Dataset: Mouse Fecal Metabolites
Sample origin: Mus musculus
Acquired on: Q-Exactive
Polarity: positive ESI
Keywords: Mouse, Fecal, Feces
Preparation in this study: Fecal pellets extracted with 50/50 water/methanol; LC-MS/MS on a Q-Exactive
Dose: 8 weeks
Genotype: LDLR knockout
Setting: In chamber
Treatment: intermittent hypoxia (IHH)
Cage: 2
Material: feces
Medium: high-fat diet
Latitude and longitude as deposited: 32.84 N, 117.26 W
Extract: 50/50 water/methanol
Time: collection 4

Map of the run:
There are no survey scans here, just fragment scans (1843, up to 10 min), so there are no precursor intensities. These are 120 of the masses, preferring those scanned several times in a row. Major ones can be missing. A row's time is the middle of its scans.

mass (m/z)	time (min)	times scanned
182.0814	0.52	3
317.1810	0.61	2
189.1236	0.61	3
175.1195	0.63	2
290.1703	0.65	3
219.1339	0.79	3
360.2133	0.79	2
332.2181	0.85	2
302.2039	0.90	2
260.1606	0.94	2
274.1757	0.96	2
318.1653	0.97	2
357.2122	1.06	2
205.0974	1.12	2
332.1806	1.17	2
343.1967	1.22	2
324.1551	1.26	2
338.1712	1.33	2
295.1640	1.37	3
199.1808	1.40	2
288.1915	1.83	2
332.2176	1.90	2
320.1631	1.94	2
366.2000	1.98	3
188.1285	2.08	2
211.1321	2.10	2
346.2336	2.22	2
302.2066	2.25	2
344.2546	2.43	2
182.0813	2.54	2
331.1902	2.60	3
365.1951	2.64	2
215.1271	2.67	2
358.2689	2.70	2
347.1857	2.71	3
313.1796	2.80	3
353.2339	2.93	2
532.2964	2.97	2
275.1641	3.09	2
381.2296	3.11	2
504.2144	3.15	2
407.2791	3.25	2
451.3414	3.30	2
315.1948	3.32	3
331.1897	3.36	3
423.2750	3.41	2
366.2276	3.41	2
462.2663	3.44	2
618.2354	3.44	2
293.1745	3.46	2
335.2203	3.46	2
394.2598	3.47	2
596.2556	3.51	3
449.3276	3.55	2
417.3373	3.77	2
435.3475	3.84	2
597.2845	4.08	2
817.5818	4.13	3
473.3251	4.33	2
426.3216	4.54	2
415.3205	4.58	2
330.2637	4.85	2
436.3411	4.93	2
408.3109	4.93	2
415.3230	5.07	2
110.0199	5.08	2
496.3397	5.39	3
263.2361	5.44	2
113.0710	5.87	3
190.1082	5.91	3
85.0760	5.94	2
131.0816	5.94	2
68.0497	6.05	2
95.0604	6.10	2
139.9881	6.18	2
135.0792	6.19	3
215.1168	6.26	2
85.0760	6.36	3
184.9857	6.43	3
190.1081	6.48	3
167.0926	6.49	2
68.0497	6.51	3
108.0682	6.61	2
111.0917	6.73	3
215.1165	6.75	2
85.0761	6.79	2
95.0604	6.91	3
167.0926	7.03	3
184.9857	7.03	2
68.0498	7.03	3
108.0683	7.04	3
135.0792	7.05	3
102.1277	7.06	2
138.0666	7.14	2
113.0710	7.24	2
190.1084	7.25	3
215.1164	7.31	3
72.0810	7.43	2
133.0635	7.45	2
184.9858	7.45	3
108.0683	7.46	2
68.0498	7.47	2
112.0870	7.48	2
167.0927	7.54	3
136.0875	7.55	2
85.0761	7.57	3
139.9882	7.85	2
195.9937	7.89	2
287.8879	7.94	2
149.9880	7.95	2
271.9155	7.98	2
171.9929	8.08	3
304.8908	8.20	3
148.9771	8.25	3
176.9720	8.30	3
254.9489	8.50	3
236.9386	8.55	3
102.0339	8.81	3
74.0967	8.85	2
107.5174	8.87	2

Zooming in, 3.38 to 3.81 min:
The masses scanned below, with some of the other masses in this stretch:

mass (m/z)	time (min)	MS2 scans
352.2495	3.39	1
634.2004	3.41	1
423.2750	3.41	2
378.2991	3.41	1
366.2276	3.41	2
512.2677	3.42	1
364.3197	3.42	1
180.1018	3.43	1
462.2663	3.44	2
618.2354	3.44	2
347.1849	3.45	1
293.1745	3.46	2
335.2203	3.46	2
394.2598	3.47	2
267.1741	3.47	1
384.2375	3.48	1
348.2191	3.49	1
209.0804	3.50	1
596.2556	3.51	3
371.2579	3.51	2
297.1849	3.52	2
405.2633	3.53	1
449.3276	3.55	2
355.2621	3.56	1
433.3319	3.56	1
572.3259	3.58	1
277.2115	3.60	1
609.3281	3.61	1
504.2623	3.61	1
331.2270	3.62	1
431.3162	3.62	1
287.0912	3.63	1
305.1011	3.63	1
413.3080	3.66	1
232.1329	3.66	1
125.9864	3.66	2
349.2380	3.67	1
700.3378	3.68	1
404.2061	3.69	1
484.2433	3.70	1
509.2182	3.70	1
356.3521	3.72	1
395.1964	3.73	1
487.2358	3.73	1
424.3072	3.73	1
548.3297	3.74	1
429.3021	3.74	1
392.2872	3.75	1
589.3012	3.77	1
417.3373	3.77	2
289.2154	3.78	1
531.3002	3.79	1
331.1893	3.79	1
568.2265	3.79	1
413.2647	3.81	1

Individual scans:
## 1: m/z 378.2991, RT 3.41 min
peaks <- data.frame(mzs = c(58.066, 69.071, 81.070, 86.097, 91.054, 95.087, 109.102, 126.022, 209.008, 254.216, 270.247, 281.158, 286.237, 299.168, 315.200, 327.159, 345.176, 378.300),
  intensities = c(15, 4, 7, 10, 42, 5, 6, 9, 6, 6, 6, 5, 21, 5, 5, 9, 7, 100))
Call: The ion is C23H40NO3+. Estimated probability 0.96.
Peak formulas, by exact mass:
378.300 precursor
286.237 C16H32NO3+
95.087 C7H11+
91.054 C7H7+
86.097 C5H12N+
81.070 C6H9+
69.071 C5H9+
58.066 C3H8N+

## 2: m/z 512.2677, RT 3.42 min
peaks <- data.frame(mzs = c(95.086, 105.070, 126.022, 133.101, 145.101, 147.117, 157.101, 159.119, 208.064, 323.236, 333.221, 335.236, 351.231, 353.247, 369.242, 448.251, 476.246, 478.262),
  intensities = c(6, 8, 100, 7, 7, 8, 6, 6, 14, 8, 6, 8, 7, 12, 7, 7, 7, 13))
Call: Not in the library, but it fragments like a known compound (CC(CCC(=O)NCCS(=O)(=O)O)C1CCC2C3C=CC4CC(=O)CCC4(C)C3CC(O)C12C) offset by +15.9949 = +O. 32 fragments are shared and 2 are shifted. That gives C26H41NO7S ([M+H]+). Most simply an extra oxygen (hydroxylated or oxidized form), position undetermined. Treat the relationship as a lead only.
Peak formulas, by exact mass:
476.246 C26H38NO5S+
369.242 C24H33O3+
353.247 C24H33O2+
351.231 C24H31O2+
335.236 C24H31O+
333.221 C24H29O+
208.064 C7H14NO4S+
157.101 C12H13+
147.117 C11H15+
145.101 C11H13+
133.101 C10H13+
126.022 C2H8NO3S+
105.070 C8H9+
95.086 C7H11+

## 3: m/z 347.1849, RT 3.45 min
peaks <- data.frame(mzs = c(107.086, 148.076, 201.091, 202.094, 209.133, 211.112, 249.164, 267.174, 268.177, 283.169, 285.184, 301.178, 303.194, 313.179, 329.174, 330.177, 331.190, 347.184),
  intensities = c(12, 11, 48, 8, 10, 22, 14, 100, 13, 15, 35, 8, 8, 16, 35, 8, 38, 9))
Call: The ion is C20H27O5+. Estimated probability 1.00.
Peak formulas, by exact mass:
347.184 precursor
329.174 C20H25O4+
303.194 C19H27O3+
301.178 C19H25O3+
285.184 C19H25O2+
283.169 C19H23O2+
267.174 C19H23O+
249.164 C19H21+
211.112 C15H15O+
209.133 C16H17+
201.091 C13H13O2+
107.086 C8H11+

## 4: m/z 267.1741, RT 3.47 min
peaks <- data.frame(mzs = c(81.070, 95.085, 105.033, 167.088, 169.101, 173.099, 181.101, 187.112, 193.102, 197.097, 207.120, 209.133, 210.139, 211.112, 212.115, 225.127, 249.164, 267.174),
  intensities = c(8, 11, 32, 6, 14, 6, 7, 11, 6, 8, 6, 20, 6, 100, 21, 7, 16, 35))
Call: The ion is C19H23O+. Estimated probability 0.99.
Peak formulas, by exact mass:
267.174 precursor
249.164 C19H21+
225.127 C16H17O+
211.112 C15H15O+
209.133 C16H17+
197.097 C14H13O+
193.102 C15H13+
187.112 C13H15O+
181.101 C14H13+
169.101 C13H13+
105.033 C7H5O+
95.085 C7H11+
81.070 C6H9+

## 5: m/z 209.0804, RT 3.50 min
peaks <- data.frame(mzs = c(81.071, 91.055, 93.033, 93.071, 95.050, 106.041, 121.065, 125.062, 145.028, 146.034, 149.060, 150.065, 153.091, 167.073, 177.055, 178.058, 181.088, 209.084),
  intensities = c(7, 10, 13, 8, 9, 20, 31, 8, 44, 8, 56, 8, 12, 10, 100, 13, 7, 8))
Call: The ion is C11H13O4+. Estimated probability 1.00.
Structure candidates for C11H12O4 [M+H]+, most likely first:
0.15 Methyl ferulate, COC(=O)C=Cc1ccc(O)c(OC)c1
0.04 methyl 3-(4-methoxyphenoxy)prop-2-enoate, COC(=O)C=COc1ccc(OC)cc1
0.04 COC(=O)C1=CC2CC1C=C2C(=O)OC
0.04 COC(=O)C=C1C(C)=CC=C1C(=O)OC
0.73 something else
Peak formulas, by exact mass:
177.055 C10H9O3+
153.091 C9H13O2+
149.060 C9H9O2+
145.028 C9H5O2+
121.065 C8H9O+
106.041 C7H6O+•
95.050 C6H7O+
93.071 C7H9+
93.033 C6H5O+
91.055 C7H7+
81.071 C6H9+

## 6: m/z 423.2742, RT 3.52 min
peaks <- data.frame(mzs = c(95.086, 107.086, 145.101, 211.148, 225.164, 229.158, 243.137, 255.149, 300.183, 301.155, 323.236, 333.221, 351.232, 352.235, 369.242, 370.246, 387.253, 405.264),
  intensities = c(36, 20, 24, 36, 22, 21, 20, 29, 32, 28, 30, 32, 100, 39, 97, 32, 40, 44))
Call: Ion C24H39O6+, likely [M+H]+ of C24H38O6; structure open. Estimated probability 0.96. Likely class: Steroids and steroid derivatives.
Structure candidates for C24H38O6 [M+H]+, most likely first:
0.23 CC(CCC(=O)O)C1CCC2C3C(O)CC4CC(O)CCC4(C)C3C(=O)C(O)C12C
0.14 CC(CCC(=O)O)C1CCC2C3C(=O)C(O)C4CC(O)CCC4(C)C3CC(O)C12C
0.04 CC(CCC(=O)O)C1CCC2C3C(O)CC4CC(O)CCC4(C)C3(O)CC(=O)C12C
0.59 something else
Peak formulas, by exact mass:
405.264 C24H37O5+
387.253 C24H35O4+
369.242 C24H33O3+
351.232 C24H31O2+
333.221 C24H29O+
323.236 C23H31O+
229.158 C16H21O+
225.164 C17H21+
211.148 C16H19+
145.101 C11H13+
107.086 C8H11+
95.086 C7H11+

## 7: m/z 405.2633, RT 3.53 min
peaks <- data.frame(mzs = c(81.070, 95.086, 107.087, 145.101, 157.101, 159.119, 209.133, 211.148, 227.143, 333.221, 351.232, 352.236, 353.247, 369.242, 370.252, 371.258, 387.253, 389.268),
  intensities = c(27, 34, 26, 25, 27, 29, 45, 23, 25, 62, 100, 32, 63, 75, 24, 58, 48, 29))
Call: The ion is C24H37O5+. Estimated probability 1.00. Likely class: Steroids and steroid derivatives.
Peak formulas, by exact mass:
387.253 C24H35O4+
370.252 C24H34O3+•
369.242 C24H33O3+
351.232 C24H31O2+
333.221 C24H29O+
227.143 C16H19O+
211.148 C16H19+
209.133 C16H17+
157.101 C12H13+
145.101 C11H13+
107.087 C8H11+
95.086 C7H11+
81.070 C6H9+

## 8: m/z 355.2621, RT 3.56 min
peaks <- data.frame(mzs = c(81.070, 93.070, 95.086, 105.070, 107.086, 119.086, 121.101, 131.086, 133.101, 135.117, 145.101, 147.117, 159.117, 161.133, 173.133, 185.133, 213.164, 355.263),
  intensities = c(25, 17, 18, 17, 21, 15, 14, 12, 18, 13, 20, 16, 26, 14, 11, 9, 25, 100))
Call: The ion is C24H35O2+. Estimated probability 1.00. Likely class: Steroids and steroid derivatives.
Peak formulas, by exact mass:
355.263 precursor
213.164 C16H21+
185.133 C14H17+
173.133 C13H17+
161.133 C12H17+
159.117 C12H15+
147.117 C11H15+
145.101 C11H13+
135.117 C10H15+
133.101 C10H13+
131.086 C10H11+
121.101 C9H13+
119.086 C9H11+
107.086 C8H11+
105.070 C8H9+
95.086 C7H11+
93.070 C7H9+
81.070 C6H9+

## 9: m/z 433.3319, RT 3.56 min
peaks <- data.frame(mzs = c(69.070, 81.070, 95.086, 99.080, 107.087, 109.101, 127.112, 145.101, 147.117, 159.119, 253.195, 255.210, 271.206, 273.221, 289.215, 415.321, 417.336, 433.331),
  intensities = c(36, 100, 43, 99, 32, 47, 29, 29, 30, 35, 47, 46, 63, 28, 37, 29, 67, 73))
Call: The ion is C27H45O4+. Estimated probability 1.00. Likely class: Steroids and steroid derivatives.
Peak formulas, by exact mass:
433.331 precursor
415.321 C27H43O3+
289.215 C19H29O2+
273.221 C19H29O+
271.206 C19H27O+
255.210 C19H27+
147.117 C11H15+
145.101 C11H13+
127.112 C8H15O+
109.101 C8H13+
107.087 C8H11+
99.080 C6H11O+
95.086 C7H11+
81.070 C6H9+
69.070 C5H9+

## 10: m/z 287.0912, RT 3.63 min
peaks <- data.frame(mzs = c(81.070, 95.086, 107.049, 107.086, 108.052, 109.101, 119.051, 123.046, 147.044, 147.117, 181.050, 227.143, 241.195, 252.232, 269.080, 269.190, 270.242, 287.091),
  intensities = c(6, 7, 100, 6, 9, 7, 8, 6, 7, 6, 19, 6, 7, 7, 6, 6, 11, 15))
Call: Ion C16H15O5+, likely [M+H]+ of C16H14O5; structure open. Estimated probability 0.83.
Peak formulas, by exact mass:
287.091 precursor
269.080 C16H13O4+
181.050 C9H9O4+
147.044 C9H7O2+
107.086 C8H11+
107.049 C7H7O+
81.070 C6H9+

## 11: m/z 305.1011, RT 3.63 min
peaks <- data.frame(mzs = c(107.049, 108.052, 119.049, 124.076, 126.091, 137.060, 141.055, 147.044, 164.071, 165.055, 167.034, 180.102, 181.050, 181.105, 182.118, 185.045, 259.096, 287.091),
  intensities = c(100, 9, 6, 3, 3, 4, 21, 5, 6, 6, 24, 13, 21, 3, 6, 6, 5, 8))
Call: Ion C16H17O6+, likely [M+H]+ of C16H16O6; structure open. Estimated probability 1.00.
Structure candidates for C16H16O6 [M+H]+, most likely first:
0.23 COc1cc(O)c(C(=O)C(O)Cc2ccc(O)cc2)c(O)c1
0.09 COc1cc(O)cc(O)c1C(=O)C(O)Cc1ccc(O)cc1
0.68 something else
Peak formulas, by exact mass:
287.091 C16H15O5+
259.096 C15H15O4+
185.045 C8H9O5+
181.050 C9H9O4+
167.034 C8H7O4+
165.055 C9H9O3+
147.044 C9H7O2+
141.055 C7H9O3+
137.060 C8H9O2+
119.049 C8H7O+
107.049 C7H7O+

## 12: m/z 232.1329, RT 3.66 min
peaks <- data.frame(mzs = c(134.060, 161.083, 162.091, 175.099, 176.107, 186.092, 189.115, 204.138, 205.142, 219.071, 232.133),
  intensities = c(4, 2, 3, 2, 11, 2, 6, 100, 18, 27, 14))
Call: The ion is C14H18NO2+. Estimated probability 1.00.
Peak formulas, by exact mass:
232.133 precursor
204.138 C13H18NO+
176.107 C11H14NO+

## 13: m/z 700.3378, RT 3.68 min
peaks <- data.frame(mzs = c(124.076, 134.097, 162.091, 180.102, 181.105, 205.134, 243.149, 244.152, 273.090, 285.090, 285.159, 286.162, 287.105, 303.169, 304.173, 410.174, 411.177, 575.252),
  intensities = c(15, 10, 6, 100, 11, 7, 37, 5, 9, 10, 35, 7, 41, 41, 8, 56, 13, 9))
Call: Ion C35H50N5O8S+, likely [M+H]+ of C35H49N5O8S; structure open. Estimated probability 0.93. Likely class: Tetrapyrroles and derivatives.
Structure candidates for C35H49N5O8S [M+H]+, most likely first:
0.06 CCC1=C(C)C(Cc2[nH]c(Cc3[nH]c(CC4NC(=O)C(C)=C4CC)c(C)c3CCC(=O)O)c(CCC(=O)NCCS(=O)(=O)O)c2C)NC1=O (in silico)
0.05 CCC1=C(C)C(Cc2[nH]c(Cc3[nH]c(CC4NC(=O)C(C)=C4CC)c(C)c3CCC(=O)NCCS(=O)(=O)O)c(CCC(=O)O)c2C)NC1=O (in silico)
0.89 something else
Peak formulas, by exact mass:
575.252 C28H39N4O7S+
410.174 C19H28N3O5S+
303.169 C17H23N2O3+
243.149 C15H19N2O+
205.134 C12H17N2O+
180.102 C10H14NO2+
162.091 C10H12NO+
134.097 C9H12N+
124.076 C7H10NO+

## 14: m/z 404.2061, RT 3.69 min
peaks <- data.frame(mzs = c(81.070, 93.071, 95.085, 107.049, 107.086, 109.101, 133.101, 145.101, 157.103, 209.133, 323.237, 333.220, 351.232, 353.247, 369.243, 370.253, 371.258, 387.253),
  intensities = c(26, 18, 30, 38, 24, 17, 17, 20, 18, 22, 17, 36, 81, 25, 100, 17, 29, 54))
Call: Ion formula probably C22H30NO6+. Much of the strong signal is not assigned to this ion.

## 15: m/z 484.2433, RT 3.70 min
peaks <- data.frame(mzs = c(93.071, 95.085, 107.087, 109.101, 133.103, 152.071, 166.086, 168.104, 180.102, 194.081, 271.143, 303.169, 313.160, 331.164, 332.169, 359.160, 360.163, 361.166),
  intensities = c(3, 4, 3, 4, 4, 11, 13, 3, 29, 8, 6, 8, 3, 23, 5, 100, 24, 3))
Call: Ion C26H34N3O6+, likely [M+H]+ of C26H33N3O6; structure open. Estimated probability 0.92. Likely class: Tetrapyrroles and derivatives.
Peak formulas, by exact mass:
359.160 C19H23N2O5+
331.164 C18H23N2O4+
303.169 C17H23N2O3+
271.143 C16H19N2O2+
194.081 C10H12NO3+
180.102 C10H14NO2+
166.086 C9H12NO2+
152.071 C8H10NO2+
109.101 C8H13+

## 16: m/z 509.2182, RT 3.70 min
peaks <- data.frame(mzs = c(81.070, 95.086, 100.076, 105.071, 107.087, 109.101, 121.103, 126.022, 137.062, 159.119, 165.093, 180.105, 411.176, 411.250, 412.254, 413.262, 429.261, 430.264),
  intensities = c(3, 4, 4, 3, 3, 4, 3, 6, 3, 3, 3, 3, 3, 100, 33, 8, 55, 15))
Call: Ion C24H38NaO8S+, likely [M+Na]+ of C24H38O8S; structure open. Estimated probability 0.96. Likely class: Steroids and steroid derivatives.
Structure candidates for C24H38O8S [M+Na]+, most likely first:
0.13 CC(CCC(=O)O)C1CCC2C3C(O)CC4CC(OS(=O)(=O)O)CCC4(C)C3CC(=O)C12C (in silico)
0.13 CC(CCC(=O)O)C1CCC2C3C(OS(=O)(=O)O)CC4CC(=O)CCC4(C)C3CC(O)C12C
0.03 CC(CCC(=O)O)C1CCC2C3C(=O)CC4CC(O)CCC4(C)C3CC(OS(=O)(=O)O)C12C (in silico)
0.71 something else
Peak formulas, by exact mass:
429.261 C24H38NaO5+
411.250 C24H36NaO4+
109.101 C8H13+

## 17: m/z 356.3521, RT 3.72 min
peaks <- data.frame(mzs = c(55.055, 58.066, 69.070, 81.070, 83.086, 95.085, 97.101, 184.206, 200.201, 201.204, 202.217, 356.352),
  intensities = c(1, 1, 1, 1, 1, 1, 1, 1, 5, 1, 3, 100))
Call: Ion formula probably C22H46NO2+. Estimated probability 0.71.
Peak formulas, by exact mass:
356.352 precursor
202.217 C12H28NO+
200.201 C12H26NO+
184.206 C12H26N+
97.101 C7H13+
95.085 C7H11+
83.086 C6H11+
81.070 C6H9+
69.070 C5H9+
58.066 C3H8N+
55.055 C4H7+

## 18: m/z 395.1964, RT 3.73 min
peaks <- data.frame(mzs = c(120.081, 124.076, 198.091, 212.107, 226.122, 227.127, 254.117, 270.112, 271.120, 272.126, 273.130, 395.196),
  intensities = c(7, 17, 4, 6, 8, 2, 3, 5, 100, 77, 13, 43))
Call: Ion formula probably C23H27N2O4+. Estimated probability 0.81.
Peak formulas, by exact mass:
395.196 precursor
272.126 C16H18NO3+
271.120 C16H17NO3+•
270.112 C16H16NO3+
226.122 C15H16NO+
212.107 C14H14NO+
198.091 C13H12NO+
124.076 C7H10NO+
120.081 C8H10N+

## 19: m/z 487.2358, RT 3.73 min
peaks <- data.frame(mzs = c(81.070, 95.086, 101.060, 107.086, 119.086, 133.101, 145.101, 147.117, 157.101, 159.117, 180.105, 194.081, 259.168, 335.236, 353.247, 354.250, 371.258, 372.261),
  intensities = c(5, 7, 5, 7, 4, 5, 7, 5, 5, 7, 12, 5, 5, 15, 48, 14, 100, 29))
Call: Comes out with scan 16, and together they fit one molecule, C24H38O8S, as [M+Na]+ there and [M+H]+ here. So this ion is probably C24H39O8S+.

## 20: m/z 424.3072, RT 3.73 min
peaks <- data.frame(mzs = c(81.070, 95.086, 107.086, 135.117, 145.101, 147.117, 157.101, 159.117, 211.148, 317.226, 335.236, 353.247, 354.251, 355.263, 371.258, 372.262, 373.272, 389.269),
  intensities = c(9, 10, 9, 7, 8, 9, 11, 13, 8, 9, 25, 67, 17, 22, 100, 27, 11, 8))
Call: Ion C24H42NO5+, likely [M+NH4]+ of C24H38O5; structure open. Estimated probability 0.93. Likely class: Steroids and steroid derivatives. This scan alone may not settle the call.
Structure candidates for C24H38O5 [M+NH4]+, most likely first:
0.13 3-Dehydrocholic acid, CC(CCC(=O)O)C1CCC2C3C(O)CC4CC(=O)CCC4(C)C3CC(O)C12C
0.07 3alpha,9alpha-Dihydroxy-11-oxo-5beta-cholan-24-oic Acid, CC(CCC(=O)O)C1CCC2C3CCC4CC(O)CCC4(C)C3(O)C(=O)CC12C
0.04 CC(CCC(=O)O)C1CCC2C3C(CCC12C)C1(C)CCC(O)CC1(O)C3C=O
0.04 CC(CCC(=O)O)C1CCC2C3OC(=O)CC4CC(O)CCC4(C)C3CCC12C
0.72 something else
Peak formulas, by exact mass:
389.269 C24H37O4+
371.258 C24H35O3+
353.247 C24H33O2+
335.236 C24H31O+
211.148 C16H19+
159.117 C12H15+
157.101 C12H13+
147.117 C11H15+
145.101 C11H13+
135.117 C10H15+
107.086 C8H11+
95.086 C7H11+
81.070 C6H9+

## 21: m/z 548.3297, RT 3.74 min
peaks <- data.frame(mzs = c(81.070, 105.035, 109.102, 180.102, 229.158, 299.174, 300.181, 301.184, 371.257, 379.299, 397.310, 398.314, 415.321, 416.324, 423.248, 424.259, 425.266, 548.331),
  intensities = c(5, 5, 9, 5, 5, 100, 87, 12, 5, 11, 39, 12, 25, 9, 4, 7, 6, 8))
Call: Ion formula probably C32H43N4O4+. What was isolated is the M+1 isotope of that ion. Estimated probability 0.69.

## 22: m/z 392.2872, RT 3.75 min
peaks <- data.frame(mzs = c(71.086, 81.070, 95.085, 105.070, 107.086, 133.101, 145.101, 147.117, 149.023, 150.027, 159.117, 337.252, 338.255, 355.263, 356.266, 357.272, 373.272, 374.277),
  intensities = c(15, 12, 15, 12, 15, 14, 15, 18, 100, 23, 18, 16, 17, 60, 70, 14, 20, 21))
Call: The ion is C24H39O4+. Estimated probability 0.97. Likely class: Steroids and steroid derivatives. What was isolated is the M+1 isotope of that ion.

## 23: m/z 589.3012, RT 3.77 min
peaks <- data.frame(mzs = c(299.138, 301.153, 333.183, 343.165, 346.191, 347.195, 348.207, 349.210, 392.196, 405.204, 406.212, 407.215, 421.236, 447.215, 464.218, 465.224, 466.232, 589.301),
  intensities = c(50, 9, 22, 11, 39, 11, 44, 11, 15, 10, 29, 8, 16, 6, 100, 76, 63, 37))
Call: Ion C33H41N4O6+, likely [M+H]+ of C33H40N4O6; structure open. Estimated probability 0.86. Likely class: Tetrapyrroles and derivatives.
Structure candidates for C33H40N4O6 [M+H]+, most likely first:
0.13 CC=C1C(=CC2=NC(=Cc3[nH]c(CC4NC(=O)C(CC)=C4C)c(C)c3CCC(=O)O)C(CCC(=O)O)=C2C)NC(=O)C1C (in silico)
0.87 something else
Peak formulas, by exact mass:
589.301 precursor
466.232 C26H32N3O5+
465.224 C28H33O6+
464.218 C26H30N3O5+
447.215 C28H31O5+
406.212 C24H28N3O3+
392.196 C23H26N3O3+
348.207 C22H26N3O+
346.191 C22H24N3O+
343.165 C19H23N2O4+
301.153 C17H21N2O3+
299.138 C17H19N2O3+

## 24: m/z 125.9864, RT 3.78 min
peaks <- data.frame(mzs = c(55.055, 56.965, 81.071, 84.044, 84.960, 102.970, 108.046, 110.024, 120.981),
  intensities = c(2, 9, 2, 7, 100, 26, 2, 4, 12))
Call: Likely calcium adduct ion: CaC3H4NO2+. Estimated probability 0.65.

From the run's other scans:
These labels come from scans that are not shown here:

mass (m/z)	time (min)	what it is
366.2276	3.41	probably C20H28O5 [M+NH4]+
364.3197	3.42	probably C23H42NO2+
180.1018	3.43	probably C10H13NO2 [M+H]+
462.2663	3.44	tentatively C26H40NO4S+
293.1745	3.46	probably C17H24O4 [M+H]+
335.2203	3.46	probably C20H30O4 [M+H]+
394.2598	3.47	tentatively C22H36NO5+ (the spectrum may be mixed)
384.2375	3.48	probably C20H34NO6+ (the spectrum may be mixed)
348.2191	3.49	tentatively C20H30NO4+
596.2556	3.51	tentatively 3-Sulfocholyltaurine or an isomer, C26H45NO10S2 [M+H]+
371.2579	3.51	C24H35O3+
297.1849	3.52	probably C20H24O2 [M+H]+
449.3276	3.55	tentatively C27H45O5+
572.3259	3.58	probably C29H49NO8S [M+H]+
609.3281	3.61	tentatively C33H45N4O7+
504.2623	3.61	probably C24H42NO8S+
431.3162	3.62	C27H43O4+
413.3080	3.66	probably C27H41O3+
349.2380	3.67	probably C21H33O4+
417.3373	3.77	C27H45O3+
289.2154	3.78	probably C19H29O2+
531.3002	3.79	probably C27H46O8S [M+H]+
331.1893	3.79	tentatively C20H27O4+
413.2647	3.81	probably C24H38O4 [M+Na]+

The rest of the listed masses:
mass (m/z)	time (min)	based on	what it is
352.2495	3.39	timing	probably [M+NH4]+ of the molecule that gives 335.2203 (C20H30O4)
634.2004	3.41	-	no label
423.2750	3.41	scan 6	probably C24H38O6 [M+H]+
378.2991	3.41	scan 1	C23H40NO3+
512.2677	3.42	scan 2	probably C26H41NO7S [M+H]+
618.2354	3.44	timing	probably [M+Na]+ of the molecule that gives 596.2556 (tentatively 3-Sulfocholyltaurine or an isomer)
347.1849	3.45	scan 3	C20H27O5+
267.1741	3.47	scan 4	C19H23O+
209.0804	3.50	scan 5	C11H13O4+
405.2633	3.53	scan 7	C24H37O5+
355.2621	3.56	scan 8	C24H35O2+
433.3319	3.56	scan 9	C27H45O4+
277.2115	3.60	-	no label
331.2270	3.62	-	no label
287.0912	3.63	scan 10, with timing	probably [M+H-H2O]+ of the molecule that gives 305.1011 (C16H16O6)
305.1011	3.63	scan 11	probably C16H16O6 [M+H]+
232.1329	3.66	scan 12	C14H18NO2+
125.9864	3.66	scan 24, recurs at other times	probably a calcium adduct ion (perhaps background, or a peak's tail)
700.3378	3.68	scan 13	probably C35H49N5O8S [M+H]+
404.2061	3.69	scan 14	tentatively C22H30NO6+ (the spectrum may be mixed)
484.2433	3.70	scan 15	probably C26H33N3O6 [M+H]+
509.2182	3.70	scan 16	probably C24H38O8S [M+Na]+
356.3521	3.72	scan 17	tentatively C22H46NO2+
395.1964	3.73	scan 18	tentatively C23H27N2O4+
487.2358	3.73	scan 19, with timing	probably [M+H]+ of the molecule that gives 509.2182 (C24H38O8S)
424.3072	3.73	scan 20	probably C24H38O5 [M+NH4]+
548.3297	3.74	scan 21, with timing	probably [M+NH4]+ of the molecule that gives 531.3002 (C27H46O8S)
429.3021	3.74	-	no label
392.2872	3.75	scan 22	perhaps an isotope peak of C24H39O4+
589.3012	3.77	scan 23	probably C33H40N4O6 [M+H]+
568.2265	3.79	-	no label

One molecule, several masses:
- At 3.46 min, 2 masses probably come from one molecule, C20H30O4: 335.2203 [M+H]+ and 352.2495 [M+NH4]+.
- At 3.51 min, 2 masses probably come from one molecule, tentatively 3-Sulfocholyltaurine or an isomer (C26H45NO10S2): 596.2556 [M+H]+ and 618.2354 [M+Na]+.
- At 3.63 min, 2 masses probably come from one molecule, C16H16O6: 305.1011 [M+H]+ and 287.0912 [M+H-H2O]+.
- At 3.70 min, 2 masses probably come from one molecule, C24H38O8S: 509.2182 [M+Na]+ and 487.2358 [M+H]+.
- At 3.79 min, 2 masses probably come from one molecule, C27H46O8S: 531.3002 [M+H]+ and 548.3297 [M+NH4]+.